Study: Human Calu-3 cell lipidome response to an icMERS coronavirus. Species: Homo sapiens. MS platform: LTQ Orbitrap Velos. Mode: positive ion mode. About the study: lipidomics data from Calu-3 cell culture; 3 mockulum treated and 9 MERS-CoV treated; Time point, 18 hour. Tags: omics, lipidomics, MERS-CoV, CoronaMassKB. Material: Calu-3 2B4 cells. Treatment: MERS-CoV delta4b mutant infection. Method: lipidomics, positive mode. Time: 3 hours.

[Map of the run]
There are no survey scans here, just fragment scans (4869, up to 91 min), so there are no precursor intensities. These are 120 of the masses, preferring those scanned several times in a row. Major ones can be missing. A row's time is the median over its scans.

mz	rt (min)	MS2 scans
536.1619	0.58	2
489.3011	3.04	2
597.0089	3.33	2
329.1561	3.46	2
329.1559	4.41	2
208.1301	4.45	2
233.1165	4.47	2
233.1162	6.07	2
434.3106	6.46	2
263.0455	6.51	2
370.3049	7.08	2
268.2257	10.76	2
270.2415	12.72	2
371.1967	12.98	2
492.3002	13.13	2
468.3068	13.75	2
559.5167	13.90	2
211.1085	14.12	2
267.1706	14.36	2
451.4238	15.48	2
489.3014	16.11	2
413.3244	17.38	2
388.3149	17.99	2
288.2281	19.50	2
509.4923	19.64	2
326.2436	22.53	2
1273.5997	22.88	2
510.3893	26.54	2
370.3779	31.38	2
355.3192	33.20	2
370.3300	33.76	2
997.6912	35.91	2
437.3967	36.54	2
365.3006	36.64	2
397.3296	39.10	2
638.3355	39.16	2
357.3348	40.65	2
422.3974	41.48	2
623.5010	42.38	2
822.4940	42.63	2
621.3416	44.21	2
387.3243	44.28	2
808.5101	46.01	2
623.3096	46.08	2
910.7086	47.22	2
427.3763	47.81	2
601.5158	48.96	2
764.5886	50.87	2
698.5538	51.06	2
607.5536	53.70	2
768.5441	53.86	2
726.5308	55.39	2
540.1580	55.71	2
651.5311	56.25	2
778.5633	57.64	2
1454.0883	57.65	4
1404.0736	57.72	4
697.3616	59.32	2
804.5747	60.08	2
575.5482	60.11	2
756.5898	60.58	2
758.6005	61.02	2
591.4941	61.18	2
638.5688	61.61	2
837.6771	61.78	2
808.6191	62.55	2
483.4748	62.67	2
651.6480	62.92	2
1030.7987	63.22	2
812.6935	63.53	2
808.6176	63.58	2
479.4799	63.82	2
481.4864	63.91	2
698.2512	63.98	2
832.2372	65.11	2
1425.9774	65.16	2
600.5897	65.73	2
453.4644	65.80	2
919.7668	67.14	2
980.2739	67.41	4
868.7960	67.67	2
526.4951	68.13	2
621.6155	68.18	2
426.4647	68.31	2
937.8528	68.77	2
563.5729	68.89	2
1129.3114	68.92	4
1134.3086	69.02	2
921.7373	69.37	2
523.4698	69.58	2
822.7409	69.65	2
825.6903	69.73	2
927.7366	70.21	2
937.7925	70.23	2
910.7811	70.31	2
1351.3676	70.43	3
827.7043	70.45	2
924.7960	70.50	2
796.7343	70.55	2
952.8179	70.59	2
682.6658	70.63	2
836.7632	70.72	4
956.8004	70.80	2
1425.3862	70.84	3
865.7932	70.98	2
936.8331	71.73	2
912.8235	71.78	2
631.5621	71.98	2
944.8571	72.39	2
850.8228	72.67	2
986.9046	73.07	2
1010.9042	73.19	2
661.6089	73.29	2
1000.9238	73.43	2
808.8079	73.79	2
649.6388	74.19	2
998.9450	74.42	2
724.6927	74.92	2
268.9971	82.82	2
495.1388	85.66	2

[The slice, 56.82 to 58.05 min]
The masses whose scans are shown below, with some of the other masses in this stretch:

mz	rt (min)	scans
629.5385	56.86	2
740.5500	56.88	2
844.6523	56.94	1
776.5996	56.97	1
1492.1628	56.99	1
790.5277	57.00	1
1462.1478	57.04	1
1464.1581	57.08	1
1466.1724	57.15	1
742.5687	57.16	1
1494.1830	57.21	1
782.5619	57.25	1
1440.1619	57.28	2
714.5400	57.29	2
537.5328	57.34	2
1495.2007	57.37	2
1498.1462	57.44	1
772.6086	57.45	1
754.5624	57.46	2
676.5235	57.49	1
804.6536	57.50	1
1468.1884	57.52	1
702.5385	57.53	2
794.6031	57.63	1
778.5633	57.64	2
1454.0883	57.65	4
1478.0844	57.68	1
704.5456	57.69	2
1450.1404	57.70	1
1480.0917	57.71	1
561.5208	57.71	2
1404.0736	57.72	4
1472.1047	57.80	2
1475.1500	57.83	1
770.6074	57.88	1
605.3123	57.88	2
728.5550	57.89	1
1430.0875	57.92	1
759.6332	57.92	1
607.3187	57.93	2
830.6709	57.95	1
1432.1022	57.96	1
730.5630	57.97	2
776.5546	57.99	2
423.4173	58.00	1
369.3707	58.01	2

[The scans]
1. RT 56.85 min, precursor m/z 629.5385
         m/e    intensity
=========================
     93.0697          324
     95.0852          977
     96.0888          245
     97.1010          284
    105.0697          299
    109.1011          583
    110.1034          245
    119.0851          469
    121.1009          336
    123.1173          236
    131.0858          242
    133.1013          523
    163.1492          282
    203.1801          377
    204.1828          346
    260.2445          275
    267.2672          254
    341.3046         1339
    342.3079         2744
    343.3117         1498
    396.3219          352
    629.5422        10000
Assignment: Tentative composition C41H71O4+. What was isolated is the M+2 isotope of that ion. (p = 0.59)

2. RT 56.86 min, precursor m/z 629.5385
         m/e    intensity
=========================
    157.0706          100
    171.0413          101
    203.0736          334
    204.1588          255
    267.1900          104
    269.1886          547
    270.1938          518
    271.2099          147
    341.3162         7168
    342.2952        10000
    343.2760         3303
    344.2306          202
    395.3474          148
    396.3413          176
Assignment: Tentative composition C41H71O4+. What was isolated is the M+2 isotope of that ion.

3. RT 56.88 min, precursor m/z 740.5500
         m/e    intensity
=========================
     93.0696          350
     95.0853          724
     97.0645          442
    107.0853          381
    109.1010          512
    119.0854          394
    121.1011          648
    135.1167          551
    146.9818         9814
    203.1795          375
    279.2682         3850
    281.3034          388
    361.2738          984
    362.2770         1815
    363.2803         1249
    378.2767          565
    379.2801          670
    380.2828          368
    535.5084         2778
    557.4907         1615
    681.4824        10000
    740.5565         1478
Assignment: Assigned ions: 681.4824 C37H71NaO7P+, 146.9818 C2H5NaO4P+. C40H80NNaO7P+; most likely C40H80NO7P as [M+Na]+. No structure assigned. (p = 0.87) Class: Glycerophospholipids.

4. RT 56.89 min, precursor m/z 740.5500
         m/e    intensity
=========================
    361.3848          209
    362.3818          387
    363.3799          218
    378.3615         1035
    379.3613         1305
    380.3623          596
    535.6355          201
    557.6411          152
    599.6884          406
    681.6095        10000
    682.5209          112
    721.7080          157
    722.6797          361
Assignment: Ion formula C40H80NNaO7P+; adduct and structure open. A better scan would help confirm this. Much of the strong signal is not assigned to this ion.

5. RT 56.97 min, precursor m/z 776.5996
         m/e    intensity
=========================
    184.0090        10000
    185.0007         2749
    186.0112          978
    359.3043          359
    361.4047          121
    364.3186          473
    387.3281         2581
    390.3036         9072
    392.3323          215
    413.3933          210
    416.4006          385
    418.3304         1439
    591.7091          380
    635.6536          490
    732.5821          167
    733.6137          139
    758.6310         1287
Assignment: Tentative composition C46H82NO8+. A better scan would help confirm this.

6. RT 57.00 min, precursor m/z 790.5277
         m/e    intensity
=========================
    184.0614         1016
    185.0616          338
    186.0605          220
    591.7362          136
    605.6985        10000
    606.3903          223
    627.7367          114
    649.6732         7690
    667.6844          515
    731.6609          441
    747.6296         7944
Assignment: Tentative composition C43H78NNaO8P+. A better scan would help confirm this. Much of the strong signal is not assigned to this ion.

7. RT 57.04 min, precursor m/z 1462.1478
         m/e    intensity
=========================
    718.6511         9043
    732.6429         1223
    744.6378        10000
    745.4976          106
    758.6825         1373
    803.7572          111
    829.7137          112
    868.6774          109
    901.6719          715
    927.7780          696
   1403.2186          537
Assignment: Tentative composition C80H164N2NaO14P2+. This ion alone may not settle the call. Much of the strong signal is not assigned to this ion.

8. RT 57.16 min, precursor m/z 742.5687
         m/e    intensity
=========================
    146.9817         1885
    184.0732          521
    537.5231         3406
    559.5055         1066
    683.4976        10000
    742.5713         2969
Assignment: Peaks explained: 683.4976 C37H73NaO7P+, 537.5231 C35H69O3+. C40H82NNaO7P+; most likely C40H82NO7P as [M+Na]+. No structure assigned. (p = 0.95) Class: Glycerophospholipids.

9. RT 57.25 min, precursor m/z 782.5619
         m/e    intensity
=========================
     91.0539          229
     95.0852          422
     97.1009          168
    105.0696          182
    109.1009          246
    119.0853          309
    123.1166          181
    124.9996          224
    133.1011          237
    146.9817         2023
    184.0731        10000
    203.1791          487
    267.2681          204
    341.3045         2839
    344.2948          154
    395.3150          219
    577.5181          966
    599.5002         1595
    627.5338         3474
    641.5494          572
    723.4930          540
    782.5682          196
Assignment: Fragments: 723.4930 C39H73NaO8P+, 641.5494 C40H74NaO4+, 341.3045 C21H41O3+, 146.9817 C2H5NaO4P+. Tentative composition C42H82NNaO8P+. (p = 0.84) Class: Glycerophospholipids.

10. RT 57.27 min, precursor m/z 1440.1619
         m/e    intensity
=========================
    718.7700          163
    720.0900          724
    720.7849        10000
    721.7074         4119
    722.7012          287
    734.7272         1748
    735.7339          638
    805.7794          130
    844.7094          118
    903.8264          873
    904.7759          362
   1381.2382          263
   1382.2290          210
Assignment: Tentative composition C80H165N2O14P2+. This ion alone may not settle the call. Much of the strong signal is not assigned to this ion.

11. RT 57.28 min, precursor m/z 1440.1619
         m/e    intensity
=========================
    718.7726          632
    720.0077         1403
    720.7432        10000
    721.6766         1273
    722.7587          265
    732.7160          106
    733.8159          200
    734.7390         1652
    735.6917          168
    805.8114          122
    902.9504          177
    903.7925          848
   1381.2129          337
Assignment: Tentative composition C80H165N2O14P2+. This ion alone may not settle the call. Much of the strong signal is not assigned to this ion.

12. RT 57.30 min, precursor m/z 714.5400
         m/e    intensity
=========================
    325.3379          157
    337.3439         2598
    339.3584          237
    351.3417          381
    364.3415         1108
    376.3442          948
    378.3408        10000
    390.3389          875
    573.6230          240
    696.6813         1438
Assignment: Tentative composition C40H77NO7P+. (p = 0.84) Class: Glycerophospholipids. A better scan would help confirm this.

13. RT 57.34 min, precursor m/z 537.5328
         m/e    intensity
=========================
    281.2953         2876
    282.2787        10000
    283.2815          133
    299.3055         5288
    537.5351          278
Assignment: Peaks explained: 299.3055 C18H39N2O+, 282.2787 C18H36NO+, 281.2953 C18H37N2+. Likely N-[2-(hexadecanoylamino)ethyl]hexadecanamide, CCCCCCCCCCCCCCCC(=O)NCCNC(=O)CCCCCCCCCCCCCCC or a close isomer (C34H68N2O2, [M+H]+). (p = 0.73) Class: Fatty Acyls.

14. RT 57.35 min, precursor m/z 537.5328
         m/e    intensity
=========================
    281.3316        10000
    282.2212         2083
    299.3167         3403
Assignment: Ion formula C34H69N2O2+; adduct and structure open. A better scan would help confirm this. Much of the strong signal is not assigned to this ion.

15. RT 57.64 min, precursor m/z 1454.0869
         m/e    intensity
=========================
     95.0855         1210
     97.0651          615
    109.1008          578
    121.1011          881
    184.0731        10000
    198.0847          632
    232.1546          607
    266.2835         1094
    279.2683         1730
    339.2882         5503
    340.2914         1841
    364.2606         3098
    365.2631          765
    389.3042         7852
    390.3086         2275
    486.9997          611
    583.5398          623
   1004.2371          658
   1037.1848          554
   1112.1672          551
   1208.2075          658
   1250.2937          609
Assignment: Fragments with one fitting formula: 121.1011 C9H13+, 109.1008 C8H13+, 97.0651 C6H9O+, 95.0855 C7H11+.

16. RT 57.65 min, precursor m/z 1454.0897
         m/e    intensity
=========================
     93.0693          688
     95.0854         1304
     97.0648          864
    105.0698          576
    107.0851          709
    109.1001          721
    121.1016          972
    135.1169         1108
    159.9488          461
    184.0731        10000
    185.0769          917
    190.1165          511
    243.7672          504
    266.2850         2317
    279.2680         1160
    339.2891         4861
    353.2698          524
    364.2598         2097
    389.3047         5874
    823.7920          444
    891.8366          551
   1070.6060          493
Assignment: Fragments with one fitting formula: 135.1169 C10H15+, 121.1016 C9H13+, 107.0851 C8H11+, 97.0648 C6H9O+, 95.0854 C7H11+.

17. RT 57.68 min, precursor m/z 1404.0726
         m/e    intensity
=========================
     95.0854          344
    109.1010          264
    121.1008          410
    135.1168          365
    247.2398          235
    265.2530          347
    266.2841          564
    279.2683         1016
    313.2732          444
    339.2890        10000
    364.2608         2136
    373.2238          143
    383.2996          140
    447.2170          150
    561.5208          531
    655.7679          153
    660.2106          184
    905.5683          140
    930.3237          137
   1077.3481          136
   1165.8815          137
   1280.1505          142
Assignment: Probably PE O-34:2, C39H76NO7P, as [2M+H]+. This ion alone may not settle the call. (p = 0.89)

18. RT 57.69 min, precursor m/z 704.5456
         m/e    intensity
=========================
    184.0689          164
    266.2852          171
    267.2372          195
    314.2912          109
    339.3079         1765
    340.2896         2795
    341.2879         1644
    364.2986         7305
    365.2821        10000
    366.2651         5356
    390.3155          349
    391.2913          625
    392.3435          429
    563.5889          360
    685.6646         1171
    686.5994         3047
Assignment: Tentatively the lipid PE O-34:2 (C39H76NO7P, [M+H]+). What was isolated is the M+2 isotope of that ion. (p = 0.56)

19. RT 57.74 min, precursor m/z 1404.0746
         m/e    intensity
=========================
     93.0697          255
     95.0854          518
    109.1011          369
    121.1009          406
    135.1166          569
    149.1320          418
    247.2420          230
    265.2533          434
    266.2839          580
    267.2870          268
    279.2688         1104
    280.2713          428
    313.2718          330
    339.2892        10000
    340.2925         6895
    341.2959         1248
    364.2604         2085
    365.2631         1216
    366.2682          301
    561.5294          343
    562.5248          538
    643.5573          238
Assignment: Probably PE O-34:2, C39H76NO7P, as [2M+H]+. This ion alone may not settle the call. (p = 0.89)

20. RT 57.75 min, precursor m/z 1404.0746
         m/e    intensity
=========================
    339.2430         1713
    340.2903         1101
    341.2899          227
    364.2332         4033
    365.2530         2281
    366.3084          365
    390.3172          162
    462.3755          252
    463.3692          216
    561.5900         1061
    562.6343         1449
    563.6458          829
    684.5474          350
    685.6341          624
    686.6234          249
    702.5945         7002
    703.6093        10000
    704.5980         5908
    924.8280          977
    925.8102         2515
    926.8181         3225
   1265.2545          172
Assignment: Tentative composition C78H153N2O14P2+. This ion alone may not settle the call. Much of the strong signal is not assigned to this ion.

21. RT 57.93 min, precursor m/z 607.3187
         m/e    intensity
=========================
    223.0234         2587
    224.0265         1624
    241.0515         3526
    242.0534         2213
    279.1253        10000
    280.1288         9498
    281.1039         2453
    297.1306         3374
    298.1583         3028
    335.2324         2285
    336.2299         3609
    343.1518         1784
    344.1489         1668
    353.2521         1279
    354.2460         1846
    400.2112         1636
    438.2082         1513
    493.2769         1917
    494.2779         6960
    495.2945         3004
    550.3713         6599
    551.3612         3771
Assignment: Tentative composition C33H51O6P2+. What was isolated is the M+2 isotope of that ion.

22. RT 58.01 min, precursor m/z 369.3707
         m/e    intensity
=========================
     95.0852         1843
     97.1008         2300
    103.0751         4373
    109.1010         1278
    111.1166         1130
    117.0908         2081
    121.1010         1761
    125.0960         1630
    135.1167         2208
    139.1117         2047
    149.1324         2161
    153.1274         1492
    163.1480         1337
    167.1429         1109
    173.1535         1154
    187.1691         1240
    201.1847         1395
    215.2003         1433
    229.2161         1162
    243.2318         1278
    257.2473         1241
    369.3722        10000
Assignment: Assigned ions: 103.0751 C5H11O2+, 97.1008 C7H13+. Tentative composition C24H49O2+. (p = 0.89) Class: Fatty Acyls.

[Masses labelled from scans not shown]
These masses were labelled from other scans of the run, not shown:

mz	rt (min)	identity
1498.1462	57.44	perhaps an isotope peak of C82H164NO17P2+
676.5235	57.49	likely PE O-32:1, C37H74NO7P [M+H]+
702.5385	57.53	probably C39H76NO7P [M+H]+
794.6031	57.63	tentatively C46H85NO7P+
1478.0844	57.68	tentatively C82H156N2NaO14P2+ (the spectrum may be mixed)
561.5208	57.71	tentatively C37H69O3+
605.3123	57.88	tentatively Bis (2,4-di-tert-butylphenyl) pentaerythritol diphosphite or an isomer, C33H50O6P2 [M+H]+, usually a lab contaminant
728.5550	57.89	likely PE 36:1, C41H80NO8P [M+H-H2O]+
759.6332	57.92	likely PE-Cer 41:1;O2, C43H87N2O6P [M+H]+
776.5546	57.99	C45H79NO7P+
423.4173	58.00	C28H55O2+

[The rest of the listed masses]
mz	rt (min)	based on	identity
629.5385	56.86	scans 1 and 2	perhaps an isotope peak of C41H71O4+
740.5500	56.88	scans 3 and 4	probably C40H80NO7P [M+Na]+
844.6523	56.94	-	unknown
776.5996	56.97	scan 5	tentatively C46H82NO8+
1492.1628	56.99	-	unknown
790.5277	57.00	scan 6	tentatively C43H78NNaO8P+ (the spectrum may be mixed)
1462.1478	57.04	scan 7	tentatively C80H164N2NaO14P2+ (the spectrum may be mixed)
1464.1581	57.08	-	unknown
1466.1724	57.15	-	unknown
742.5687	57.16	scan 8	probably C40H82NO7P [M+Na]+
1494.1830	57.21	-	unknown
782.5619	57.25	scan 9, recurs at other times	tentatively C42H82NNaO8P+ (perhaps background, or a peak's tail)
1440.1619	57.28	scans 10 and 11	tentatively C80H165N2O14P2+ (the spectrum may be mixed)
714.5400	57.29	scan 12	tentatively C40H77NO7P+
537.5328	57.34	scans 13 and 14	likely N-[2-(hexadecanoylamino)ethyl]hexadecanamide or an isomer, C34H68N2O2 [M+H]+, usually a lab contaminant
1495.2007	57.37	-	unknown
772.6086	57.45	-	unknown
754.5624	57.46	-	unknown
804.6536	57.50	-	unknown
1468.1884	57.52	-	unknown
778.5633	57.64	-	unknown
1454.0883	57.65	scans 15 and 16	unknown
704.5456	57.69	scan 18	perhaps an isotope peak of C39H77NO7P+
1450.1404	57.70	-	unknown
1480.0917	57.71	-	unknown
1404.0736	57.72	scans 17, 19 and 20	likely PE O-34:2, C39H76NO7P [2M+H]+
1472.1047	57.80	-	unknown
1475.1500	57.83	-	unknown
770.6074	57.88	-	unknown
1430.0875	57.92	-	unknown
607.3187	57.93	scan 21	perhaps an isotope peak of C33H51O6P2+
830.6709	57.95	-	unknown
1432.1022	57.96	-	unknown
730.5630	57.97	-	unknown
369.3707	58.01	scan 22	tentatively C24H49O2+